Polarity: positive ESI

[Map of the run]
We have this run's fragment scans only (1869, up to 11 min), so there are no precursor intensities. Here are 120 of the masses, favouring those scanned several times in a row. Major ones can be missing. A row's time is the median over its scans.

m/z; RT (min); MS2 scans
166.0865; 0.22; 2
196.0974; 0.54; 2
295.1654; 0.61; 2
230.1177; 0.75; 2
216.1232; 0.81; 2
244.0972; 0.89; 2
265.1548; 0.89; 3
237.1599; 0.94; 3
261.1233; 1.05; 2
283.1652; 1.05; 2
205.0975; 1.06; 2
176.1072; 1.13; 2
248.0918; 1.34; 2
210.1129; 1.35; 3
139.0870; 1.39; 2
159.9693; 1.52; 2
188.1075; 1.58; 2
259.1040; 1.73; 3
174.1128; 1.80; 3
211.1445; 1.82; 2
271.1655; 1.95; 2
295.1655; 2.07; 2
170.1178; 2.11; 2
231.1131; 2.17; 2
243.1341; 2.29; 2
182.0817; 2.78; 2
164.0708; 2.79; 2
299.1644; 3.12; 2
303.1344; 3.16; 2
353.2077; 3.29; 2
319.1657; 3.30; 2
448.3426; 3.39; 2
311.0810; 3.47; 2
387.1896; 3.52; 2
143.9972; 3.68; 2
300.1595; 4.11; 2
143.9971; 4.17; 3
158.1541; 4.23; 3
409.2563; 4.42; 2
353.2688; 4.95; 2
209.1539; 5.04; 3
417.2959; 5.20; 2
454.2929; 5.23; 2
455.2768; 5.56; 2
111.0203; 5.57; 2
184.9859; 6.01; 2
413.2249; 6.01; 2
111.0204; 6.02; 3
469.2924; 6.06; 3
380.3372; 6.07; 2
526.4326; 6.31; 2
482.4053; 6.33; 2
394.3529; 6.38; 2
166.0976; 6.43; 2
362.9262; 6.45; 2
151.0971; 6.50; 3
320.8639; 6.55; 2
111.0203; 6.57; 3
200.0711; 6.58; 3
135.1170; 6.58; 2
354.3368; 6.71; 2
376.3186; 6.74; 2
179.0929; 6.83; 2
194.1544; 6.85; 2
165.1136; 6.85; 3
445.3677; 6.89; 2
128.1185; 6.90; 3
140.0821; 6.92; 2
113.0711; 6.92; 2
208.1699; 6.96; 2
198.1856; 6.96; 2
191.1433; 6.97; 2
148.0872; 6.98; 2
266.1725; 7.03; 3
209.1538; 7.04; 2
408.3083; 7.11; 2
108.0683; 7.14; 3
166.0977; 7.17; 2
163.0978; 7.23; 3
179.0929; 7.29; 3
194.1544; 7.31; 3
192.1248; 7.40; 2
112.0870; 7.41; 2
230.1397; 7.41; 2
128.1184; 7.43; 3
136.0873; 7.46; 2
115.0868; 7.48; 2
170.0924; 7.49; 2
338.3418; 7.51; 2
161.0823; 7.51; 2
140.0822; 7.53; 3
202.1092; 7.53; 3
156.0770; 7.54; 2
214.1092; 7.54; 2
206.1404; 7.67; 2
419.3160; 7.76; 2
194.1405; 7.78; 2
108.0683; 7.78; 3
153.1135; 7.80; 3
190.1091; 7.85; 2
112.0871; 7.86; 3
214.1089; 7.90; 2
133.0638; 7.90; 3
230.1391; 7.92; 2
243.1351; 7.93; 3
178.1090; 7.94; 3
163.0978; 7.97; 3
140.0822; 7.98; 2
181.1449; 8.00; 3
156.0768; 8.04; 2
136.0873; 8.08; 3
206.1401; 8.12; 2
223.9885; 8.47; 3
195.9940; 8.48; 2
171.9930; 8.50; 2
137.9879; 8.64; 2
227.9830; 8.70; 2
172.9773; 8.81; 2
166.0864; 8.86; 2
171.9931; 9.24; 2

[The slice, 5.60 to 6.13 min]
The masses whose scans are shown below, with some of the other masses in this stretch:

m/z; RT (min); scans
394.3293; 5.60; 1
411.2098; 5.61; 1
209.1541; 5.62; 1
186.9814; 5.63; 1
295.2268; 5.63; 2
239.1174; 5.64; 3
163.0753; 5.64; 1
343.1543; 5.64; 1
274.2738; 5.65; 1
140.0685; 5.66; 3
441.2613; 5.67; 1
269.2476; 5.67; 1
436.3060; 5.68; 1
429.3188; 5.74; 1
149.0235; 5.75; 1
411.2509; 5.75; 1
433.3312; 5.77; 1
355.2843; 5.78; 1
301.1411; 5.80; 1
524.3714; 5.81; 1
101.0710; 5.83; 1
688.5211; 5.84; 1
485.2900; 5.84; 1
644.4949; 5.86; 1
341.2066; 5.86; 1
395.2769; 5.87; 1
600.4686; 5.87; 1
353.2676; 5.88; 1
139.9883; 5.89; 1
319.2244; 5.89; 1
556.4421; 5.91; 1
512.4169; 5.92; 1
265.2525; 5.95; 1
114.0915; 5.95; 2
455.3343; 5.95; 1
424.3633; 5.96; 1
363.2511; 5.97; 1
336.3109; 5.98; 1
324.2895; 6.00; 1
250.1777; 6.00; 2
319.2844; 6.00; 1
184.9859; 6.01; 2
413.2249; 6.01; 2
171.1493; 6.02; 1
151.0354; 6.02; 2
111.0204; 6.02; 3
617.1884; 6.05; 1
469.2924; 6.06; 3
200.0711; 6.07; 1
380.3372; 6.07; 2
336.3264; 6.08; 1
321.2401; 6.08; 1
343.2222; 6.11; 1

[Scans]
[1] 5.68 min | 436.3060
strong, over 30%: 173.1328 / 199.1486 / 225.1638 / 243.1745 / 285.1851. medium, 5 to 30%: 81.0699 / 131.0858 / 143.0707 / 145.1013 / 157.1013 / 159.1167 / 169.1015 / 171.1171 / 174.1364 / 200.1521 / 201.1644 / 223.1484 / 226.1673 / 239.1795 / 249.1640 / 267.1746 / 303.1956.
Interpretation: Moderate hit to Simvastatin, CCC(C)(C)C(=O)OC1CC(C)C=C2C=CC(C)C(CCC3CC(O)CC(=O)O3)C21; C25H38O5 as [M+NH4]+. The formula is firmer than the structure.
Assigned peaks: 81.0699 = C6H9+; 131.0858 = C10H11+; 143.0707 = C7H11O3+; 145.1013 = C11H13+; 157.1013 = C12H13+; 159.1167 = C12H15+; 169.1015 = C13H13+; 171.1171 = C13H15+; 173.1328 = C13H17+; 199.1486 = C15H19+; 201.1644 = C15H21+; 223.1484 = C17H19+; 225.1638 = C17H21+; 239.1795 = C18H23+; 243.1745 = C17H23O+ (loss of C8H19NO4); 303.1956 = C19H27O3+ (loss of C6H15NO2)

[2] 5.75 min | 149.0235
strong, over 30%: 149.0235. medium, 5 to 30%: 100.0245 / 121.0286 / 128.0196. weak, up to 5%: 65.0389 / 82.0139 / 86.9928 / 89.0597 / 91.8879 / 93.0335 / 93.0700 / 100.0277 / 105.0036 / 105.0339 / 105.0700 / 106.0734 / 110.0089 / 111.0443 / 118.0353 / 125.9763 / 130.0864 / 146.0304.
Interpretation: Ion formula C8H5O3+; adduct and structure open. This scan alone may not settle the call.

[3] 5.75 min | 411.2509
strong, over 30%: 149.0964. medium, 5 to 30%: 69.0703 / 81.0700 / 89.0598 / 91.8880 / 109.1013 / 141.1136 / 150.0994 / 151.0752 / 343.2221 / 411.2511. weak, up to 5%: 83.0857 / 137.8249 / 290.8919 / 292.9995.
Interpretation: Ion C24H36NaO4+, likely [M+Na]+ of C24H36O4; structure open. Another ion of the same compound would help confirm this. Confidence 0.72.
Assigned peaks: 69.0703 = C5H9+; 81.0700 = C6H9+; 83.0857 = C6H11+; 109.1013 = C8H13+; 149.0964 = C10H13O+; 151.0752 = C9H11O2+; 411.2511 = C24H36NaO4+ precursor

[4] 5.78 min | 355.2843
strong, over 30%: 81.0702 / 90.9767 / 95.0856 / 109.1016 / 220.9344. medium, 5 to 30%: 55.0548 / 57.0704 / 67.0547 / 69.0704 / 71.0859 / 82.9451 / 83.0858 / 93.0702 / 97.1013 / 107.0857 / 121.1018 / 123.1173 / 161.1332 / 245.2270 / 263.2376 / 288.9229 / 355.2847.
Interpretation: Ion formula C21H39O4+; adduct and structure open. This scan alone may not settle the call. Confidence 0.95.
Assigned peaks: 55.0548 = C4H7+; 57.0704 = C4H9+; 67.0547 = C5H7+; 69.0704 = C5H9+; 71.0859 = C5H11+; 81.0702 = C6H9+; 83.0858 = C6H11+; 93.0702 = C7H9+; 95.0856 = C7H11+; 97.1013 = C7H13+; 107.0857 = C8H11+; 109.1016 = C8H13+; 121.1018 = C9H13+; 123.1173 = C9H15+; 161.1332 = C12H17+; 245.2270 = C18H29+; 263.2376 = C18H31O+ (loss of C3H8O3); 355.2847 = C21H39O4+ precursor

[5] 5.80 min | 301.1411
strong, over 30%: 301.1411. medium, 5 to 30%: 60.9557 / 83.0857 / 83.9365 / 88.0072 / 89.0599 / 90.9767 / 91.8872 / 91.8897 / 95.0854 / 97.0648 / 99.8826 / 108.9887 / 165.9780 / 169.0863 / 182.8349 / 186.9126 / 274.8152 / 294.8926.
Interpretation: Best ion formula, uncertain: C16H22NaO4+. This scan alone may not settle the call.

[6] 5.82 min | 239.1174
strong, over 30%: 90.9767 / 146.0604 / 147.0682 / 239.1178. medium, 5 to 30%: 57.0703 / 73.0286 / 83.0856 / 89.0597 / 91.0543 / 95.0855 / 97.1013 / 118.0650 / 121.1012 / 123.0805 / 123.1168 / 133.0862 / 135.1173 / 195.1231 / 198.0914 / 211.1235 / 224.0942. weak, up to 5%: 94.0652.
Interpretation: Best ion formula, uncertain: C15H15N2O+. This scan alone may not settle the call. Confidence 0.53.
Assigned peaks: 57.0703 = C4H9+ (loss of C11H6N2O); 91.0543 = C7H7+ (loss of C8H8N2O); 94.0652 = C6H8N+ (loss of C9H7NO); 95.0855 = C7H11+ (loss of C8H4N2O); 118.0650 = C8H8N+ (loss of C7H7NO); 123.0805 = C8H11O+ (loss of C7H4N2); 146.0604 = C9H8NO+ (loss of C6H7N); 147.0682 = C9H9NO+•; 198.0914 = C13H12NO+ (loss of C2H3N); 211.1235 = C14H15N2+ (loss of CO); 224.0942 = C14H12N2O+•; 239.1178 = C15H15N2O+ precursor

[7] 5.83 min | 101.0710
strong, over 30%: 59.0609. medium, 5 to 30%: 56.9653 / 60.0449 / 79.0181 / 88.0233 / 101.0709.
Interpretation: Ion C4H9N2O+, likely [M+H]+ of C4H8N2O; structure open. Confidence 0.80.
Structure candidates for C4H8N2O [M+H]+, most likely first: 0.19 N-(1-aminoethenyl)acetamide, C=C(N)NC(C)=O; 0.07 N-(methyliminomethyl)acetamide, CN=CNC(C)=O; 0.74 none of these
Assigned peaks: 59.0609 = C2H7N2+ (loss of C2H2O); 60.0449 = C2H6NO+ (loss of C2H3N); 101.0709 = C4H9N2O+ precursor

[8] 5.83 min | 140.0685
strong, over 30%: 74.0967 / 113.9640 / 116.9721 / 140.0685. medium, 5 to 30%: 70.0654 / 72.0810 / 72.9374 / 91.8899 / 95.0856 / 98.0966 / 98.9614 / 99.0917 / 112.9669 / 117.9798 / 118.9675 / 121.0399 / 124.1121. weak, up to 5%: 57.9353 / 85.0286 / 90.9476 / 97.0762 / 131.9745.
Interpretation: Low-mass fragments fit 72.0810 C4H10N+, 70.0654 C4H8N+.

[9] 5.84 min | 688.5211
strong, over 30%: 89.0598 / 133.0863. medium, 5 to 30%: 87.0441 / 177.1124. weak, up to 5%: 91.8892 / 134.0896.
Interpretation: Ion C34H74NO12+, likely [M+NH4]+ of C34H70O12; structure open. Confidence 0.86. Class: Organooxygen compounds.
Structure candidates for C34H70O12 [M+NH4]+, most likely first: 0.36 CCCCCCCCCCCCOCCOCCOCCOCCOCCOCCOCCOCCOCCOCCOCCO; 0.04 CCCCCCCCCCC(C)OCCOCCOCCOCCOCCOCCOCCOCCOCCOCCOCCO (in silico); 0.60 none of these
Assigned peaks: 87.0441 = C4H7O2+; 89.0598 = C4H9O2+; 133.0863 = C6H13O3+; 177.1124 = C8H17O4+

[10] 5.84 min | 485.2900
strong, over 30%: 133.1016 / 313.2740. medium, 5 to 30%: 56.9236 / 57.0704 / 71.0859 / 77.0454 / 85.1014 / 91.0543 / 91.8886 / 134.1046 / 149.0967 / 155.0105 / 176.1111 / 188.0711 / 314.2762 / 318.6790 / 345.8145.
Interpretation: Tentatively CCCc1ccc(C2OC(C(O)CO)C3OC(c4ccc(CCC)cc4)OC(CCC)C3O2)cc1 or a related isomer (C29H40O6, [M+H]+). Another ion of the same compound would help confirm this. Confidence 0.52.
Assigned peaks: 57.0704 = C4H9+; 71.0859 = C5H11+; 85.1014 = C6H13+; 91.0543 = C7H7+; 133.1016 = C10H13+; 149.0967 = C10H13O+

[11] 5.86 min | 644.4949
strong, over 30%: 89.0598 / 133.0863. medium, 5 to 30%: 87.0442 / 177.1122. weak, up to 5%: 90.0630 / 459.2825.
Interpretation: Ion C32H70NO11+, likely [M+NH4]+ of C32H66O11; structure open. Confidence 0.89.
Structure candidates for C32H66O11 [M+NH4]+, most likely first: 0.37 CCCCCCCCCCCCOCCOCCOCCOCCOCCOCCOCCOCCOCCOCCO; 0.06 CC(C)CC(C)CC(CC(C)C)OCCOCCOCCOCCOCCOCCOCCOCCOCCOCCO; 0.04 CCCCCCCCCCC(C)OCCOCCOCCOCCOCCOCCOCCOCCOCCOCCO (in silico); 0.53 none of these
Assigned peaks: 87.0442 = C4H7O2+; 89.0598 = C4H9O2+; 133.0863 = C6H13O3+; 177.1122 = C8H17O4+

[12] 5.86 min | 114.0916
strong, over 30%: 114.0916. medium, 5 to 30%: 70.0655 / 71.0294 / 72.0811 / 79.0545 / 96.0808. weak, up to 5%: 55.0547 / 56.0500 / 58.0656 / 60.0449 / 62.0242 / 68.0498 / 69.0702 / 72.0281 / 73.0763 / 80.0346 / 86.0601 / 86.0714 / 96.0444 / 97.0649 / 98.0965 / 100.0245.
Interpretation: Ion formula C6H12NO+; adduct and structure open. Confidence 1.00.
Assigned peaks: 55.0547 = C4H7+ (loss of C2H5NO); 56.0500 = C3H6N+ (loss of C3H6O); 58.0656 = C3H8N+ (loss of C3H4O); 60.0449 = C2H6NO+ (loss of C4H6); 68.0498 = C4H6N+ (loss of C2H6O); 69.0702 = C5H9+ (loss of CH3NO); 70.0655 = C4H8N+ (loss of C2H4O); 72.0811 = C4H10N+ (loss of C2H2O); 79.0545 = C6H7+ (loss of H2O + NH3); 86.0601 = C4H8NO+ (loss of C2H4); 96.0808 = C6H10N+ (loss of H2O); 97.0649 = C6H9O+ (loss of NH3); 114.0916 = C6H12NO+ precursor

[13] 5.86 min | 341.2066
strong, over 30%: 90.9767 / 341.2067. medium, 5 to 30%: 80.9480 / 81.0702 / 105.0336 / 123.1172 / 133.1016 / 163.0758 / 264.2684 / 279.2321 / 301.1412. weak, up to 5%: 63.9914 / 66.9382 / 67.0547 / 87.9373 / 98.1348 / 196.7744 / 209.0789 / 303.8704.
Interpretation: Low-mass fragments fit 133.1016 C10H13+, 123.1172 C9H15+, 81.0702 C6H9+, 67.0547 C5H7+.

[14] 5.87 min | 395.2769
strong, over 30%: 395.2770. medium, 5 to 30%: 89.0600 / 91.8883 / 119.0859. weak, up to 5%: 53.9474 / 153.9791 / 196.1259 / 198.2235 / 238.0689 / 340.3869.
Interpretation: Best ion formula, uncertain: C21H40NaO5+. Another ion of the same compound would help confirm this.

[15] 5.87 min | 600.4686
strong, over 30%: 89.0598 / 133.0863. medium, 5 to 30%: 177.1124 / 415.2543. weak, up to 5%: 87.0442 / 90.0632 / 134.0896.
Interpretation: [M+NH4]+ of C30H62O10; probably Polidocanol, CCCCCCCCCCCCOCCOCCOCCOCCOCCOCCOCCOCCOCCO or a near isomer. Confidence 0.85. Class: Organooxygen compounds.
Assigned peaks: 87.0442 = C4H7O2+; 89.0598 = C4H9O2+; 133.0863 = C6H13O3+; 177.1124 = C8H17O4+; 415.2543 = C18H39O10+ (loss of C12H27N)

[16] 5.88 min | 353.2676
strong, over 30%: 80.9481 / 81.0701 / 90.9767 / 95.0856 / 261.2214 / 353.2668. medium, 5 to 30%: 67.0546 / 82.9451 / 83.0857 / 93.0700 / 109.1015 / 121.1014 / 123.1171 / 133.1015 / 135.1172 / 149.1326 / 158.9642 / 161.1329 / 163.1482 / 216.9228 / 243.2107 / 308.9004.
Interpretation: Low-mass fragments fit 163.1482 C12H19+, 161.1329 C12H17+, 149.1326 C11H17+, 135.1172 C10H15+, 133.1015 C10H13+, 123.1171 C9H15+, 121.1014 C9H13+, 109.1015 C8H13+, 95.0856 C7H11+, 93.0700 C7H9+, 83.0857 C6H11+, 81.0701 C6H9+, 67.0546 C5H7+.

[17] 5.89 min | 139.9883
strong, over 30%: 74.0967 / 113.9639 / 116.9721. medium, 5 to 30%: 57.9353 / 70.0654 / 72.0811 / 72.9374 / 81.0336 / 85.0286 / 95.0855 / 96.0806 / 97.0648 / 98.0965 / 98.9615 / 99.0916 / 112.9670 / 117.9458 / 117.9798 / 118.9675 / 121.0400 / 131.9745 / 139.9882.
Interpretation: Likely inorganic or metal-containing ion. This scan alone may not settle the call. Confidence 0.78.

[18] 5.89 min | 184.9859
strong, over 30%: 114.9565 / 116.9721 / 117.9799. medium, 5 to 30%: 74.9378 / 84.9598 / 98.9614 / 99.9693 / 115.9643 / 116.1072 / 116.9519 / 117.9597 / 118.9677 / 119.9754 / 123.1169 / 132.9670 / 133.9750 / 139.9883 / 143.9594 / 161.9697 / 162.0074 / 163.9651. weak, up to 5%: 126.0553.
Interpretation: Likely inorganic or metal-containing ion. Confidence 0.80.

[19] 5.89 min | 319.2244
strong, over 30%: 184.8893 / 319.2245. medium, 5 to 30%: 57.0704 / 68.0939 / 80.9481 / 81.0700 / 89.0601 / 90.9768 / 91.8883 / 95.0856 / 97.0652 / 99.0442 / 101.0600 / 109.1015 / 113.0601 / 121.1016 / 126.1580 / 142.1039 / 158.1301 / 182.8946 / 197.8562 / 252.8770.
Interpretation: Best ion formula, uncertain: C18H32NaO3+. This scan alone may not settle the call. Some main peaks are unassigned, so the spectrum may be mixed.

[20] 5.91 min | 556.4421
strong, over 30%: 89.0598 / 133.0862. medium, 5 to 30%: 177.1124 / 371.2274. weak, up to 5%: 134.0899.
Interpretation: [M+NH4]+ of C28H58O9; probably Octaethylene glycol monododecyl ether, CCCCCCCCCCCCOCCOCCOCCOCCOCCOCCOCCOCCO or a near isomer. Confidence 0.74.
Assigned peaks: 89.0598 = C4H9O2+; 133.0862 = C6H13O3+; 177.1124 = C8H17O4+; 371.2274 = C16H35O9+ (loss of C12H27N)

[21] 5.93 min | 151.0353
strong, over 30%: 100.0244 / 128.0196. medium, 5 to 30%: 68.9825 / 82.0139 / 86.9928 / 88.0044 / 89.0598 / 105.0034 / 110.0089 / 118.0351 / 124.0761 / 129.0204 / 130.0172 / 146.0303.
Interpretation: Reads as magnesium adduct ion (MgC5H7N2O2+). Confidence 0.79.

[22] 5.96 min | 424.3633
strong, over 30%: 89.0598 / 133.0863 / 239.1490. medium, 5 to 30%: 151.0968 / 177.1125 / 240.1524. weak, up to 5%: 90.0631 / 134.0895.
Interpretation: [M+NH4]+ of C22H46O6; probably Laureth-5, CCCCCCCCCCCCOCCOCCOCCOCCOCCO or a near isomer. Confidence 0.78. Class: Organooxygen compounds.
Structure candidates for C22H46O6 [M+NH4]+, most likely first: 0.49 Laureth-5, CCCCCCCCCCCCOCCOCCOCCOCCOCCO; 0.17 CCCCCCCCCCC(C)OCCOCCOCCOCCOCCO; 0.09 CCCCCCCCCC(CC)OCCOCCOCCOCCOCCO; 0.04 CCCCCCCC(CCCC)OCCOCCOCCOCCOCCO; 0.21 none of these
Assigned peaks: 151.0968 = C6H15O4+; 239.1490 = C10H23O6+ (loss of C12H27N)

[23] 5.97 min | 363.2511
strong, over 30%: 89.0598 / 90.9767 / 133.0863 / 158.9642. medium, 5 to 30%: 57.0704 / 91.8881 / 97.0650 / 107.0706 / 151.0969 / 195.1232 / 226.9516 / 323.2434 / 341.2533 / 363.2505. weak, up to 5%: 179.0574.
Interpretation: Best ion formula, uncertain: C20H36NaO4+. This scan alone may not settle the call. Some main peaks are unassigned, so the spectrum may be mixed.

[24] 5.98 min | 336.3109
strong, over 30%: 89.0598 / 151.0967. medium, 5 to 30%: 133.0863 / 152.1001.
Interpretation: [M+NH4]+ of C18H38O4; probably Triethylene Glycol Monododecyl Ether, CCCCCCCCCCCCOCCOCCOCCO or a near isomer. Confidence 0.78.
Assigned peaks: 151.0967 = C6H15O4+ (loss of C12H27N)

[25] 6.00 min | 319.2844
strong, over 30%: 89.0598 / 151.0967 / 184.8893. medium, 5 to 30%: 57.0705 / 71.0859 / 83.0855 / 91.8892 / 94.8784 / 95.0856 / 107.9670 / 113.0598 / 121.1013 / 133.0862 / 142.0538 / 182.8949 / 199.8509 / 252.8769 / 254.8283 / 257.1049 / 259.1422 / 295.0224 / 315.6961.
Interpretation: Appears at about the same time as scan 24, and together they fit one molecule, C18H38O4, as [M+NH4]+ there and [M+H]+ here. So this ion is probably C18H39O4+.
Assigned peaks: 57.0705 = C4H9+; 71.0859 = C5H11+; 83.0855 = C6H11+; 95.0856 = C7H11+; 113.0598 = C6H9O2+; 121.1013 = C9H13+; 151.0967 = C6H15O4+ (loss of C12H24)

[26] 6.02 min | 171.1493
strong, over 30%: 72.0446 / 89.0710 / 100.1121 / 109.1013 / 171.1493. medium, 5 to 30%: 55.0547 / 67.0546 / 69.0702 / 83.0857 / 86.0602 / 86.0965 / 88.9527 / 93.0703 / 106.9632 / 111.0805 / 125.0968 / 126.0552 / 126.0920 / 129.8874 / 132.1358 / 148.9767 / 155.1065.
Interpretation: Ion C9H19N2O+, likely [M+H]+ of C9H18N2O; structure open. Confidence 0.84.
Assigned peaks: 55.0547 = C4H7+ (loss of C5H12N2O); 67.0546 = C5H7+ (loss of C4H12N2O); 69.0702 = C5H9+ (loss of C4H10N2O); 72.0446 = C3H6NO+ (loss of C6H13N); 83.0857 = C6H11+ (loss of C3H8N2O); 86.0602 = C4H8NO+ (loss of C5H11N); 86.0965 = C5H12N+ (loss of C4H7NO); 89.0710 = C3H9N2O+ (loss of C6H10); 93.0703 = C7H9+; 100.1121 = C6H14N+ (loss of C3H5NO); 109.1013 = C8H13+ (loss of CH6N2O); 111.0805 = C7H11O+ (loss of C2H8N2); 125.0968 = C8H13O+ (loss of CH6N2); 126.0920 = C7H12NO+ (loss of C2H7N); 171.1493 = C9H19N2O+ precursor

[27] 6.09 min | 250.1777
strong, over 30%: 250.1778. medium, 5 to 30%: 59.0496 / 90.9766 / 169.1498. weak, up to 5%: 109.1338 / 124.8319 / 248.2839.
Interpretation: Ion formula C13H25NNaO2+; adduct and structure open. Another ion of the same compound would help confirm this.

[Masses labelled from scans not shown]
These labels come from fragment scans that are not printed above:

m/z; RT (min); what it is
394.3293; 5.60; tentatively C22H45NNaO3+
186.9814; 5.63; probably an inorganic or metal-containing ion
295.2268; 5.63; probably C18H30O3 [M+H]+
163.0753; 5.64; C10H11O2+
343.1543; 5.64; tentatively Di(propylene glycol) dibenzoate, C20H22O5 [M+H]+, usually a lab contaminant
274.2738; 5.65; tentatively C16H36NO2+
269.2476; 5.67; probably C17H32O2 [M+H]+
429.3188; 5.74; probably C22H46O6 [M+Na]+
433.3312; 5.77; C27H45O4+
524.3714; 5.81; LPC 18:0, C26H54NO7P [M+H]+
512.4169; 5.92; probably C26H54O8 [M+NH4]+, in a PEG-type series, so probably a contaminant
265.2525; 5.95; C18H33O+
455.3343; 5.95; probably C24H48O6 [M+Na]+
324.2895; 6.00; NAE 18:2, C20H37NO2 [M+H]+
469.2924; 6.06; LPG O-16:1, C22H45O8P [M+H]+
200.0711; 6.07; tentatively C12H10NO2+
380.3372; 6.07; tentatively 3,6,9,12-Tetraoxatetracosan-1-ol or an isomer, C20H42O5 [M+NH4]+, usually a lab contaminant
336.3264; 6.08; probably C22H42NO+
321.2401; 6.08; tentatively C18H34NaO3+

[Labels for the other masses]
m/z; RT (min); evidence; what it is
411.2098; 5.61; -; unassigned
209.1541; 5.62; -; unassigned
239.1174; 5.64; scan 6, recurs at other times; tentatively C15H15N2O+ (perhaps background, or a peak's tail)
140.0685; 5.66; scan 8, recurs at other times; unassigned (perhaps background, or a peak's tail)
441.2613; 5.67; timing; probably [M+Na]+ of the molecule that gives 436.3060 (tentatively Simvastatin or an isomer)
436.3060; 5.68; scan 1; tentatively Simvastatin or an isomer, C25H38O5 [M+NH4]+
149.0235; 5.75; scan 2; probably C8H5O3+
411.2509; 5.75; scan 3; probably C24H36O4 [M+Na]+
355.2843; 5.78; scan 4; probably C21H39O4+
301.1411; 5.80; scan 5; tentatively C16H22NaO4+
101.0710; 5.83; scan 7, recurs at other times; probably C4H8N2O [M+H]+ (perhaps background, or a peak's tail)
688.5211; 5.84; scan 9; probably C34H70O12 [M+NH4]+, in a PEG-type series, so probably a contaminant
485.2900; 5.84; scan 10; tentatively CCCc1ccc(C2OC(C(O)CO)C3OC(c4ccc(CCC)cc4)OC(CCC)C3O2)cc1 or an isomer, C29H40O6 [M+H]+
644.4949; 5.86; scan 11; probably C32H66O11 [M+NH4]+, in a PEG-type series, so probably a contaminant
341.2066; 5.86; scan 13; unassigned
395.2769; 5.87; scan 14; tentatively C21H40NaO5+
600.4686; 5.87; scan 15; likely Polidocanol or an isomer, C30H62O10 [M+NH4]+, usually a lab contaminant
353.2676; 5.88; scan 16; unassigned
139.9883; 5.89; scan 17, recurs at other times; probably an inorganic or metal-containing ion (perhaps background, or a peak's tail)
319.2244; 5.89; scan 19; tentatively C18H32NaO3+ (the spectrum may be mixed)
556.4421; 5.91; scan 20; likely Octaethylene glycol monododecyl ether or an isomer, C28H58O9 [M+NH4]+, usually a lab contaminant
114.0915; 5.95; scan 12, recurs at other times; C6H12NO+ (perhaps background, or a peak's tail)
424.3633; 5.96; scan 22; likely Laureth-5 or an isomer, C22H46O6 [M+NH4]+, usually a lab contaminant
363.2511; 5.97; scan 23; tentatively C20H36NaO4+ (the spectrum may be mixed)
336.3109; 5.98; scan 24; likely Triethylene Glycol Monododecyl Ether or an isomer, C18H38O4 [M+NH4]+, usually a lab contaminant
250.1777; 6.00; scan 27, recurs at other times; probably C13H25NNaO2+ (perhaps background, or a peak's tail)
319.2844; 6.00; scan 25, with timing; probably [M+H]+ of the molecule that gives 336.3109 (likely Triethylene Glycol Monododecyl Ether or an isomer), usually a lab contaminant
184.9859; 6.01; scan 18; probably an inorganic or metal-containing ion
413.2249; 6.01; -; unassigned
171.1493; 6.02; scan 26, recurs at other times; probably C9H18N2O [M+H]+ (perhaps background, or a peak's tail)
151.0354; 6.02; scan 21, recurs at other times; probably a magnesium adduct ion (perhaps background, or a peak's tail)
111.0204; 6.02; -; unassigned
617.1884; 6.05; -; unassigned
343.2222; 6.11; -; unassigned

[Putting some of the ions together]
- At 5.68 min, 2 masses probably come from one molecule, tentatively Simvastatin or an isomer (C25H38O5): 436.3060 [M+NH4]+ and 441.2613 [M+Na]+.
- At 5.98 min, 2 masses probably come from one molecule, likely Triethylene Glycol Monododecyl Ether or an isomer (C18H38O4), usually a lab contaminant: 336.3109 [M+NH4]+ and 319.2844 [M+H]+.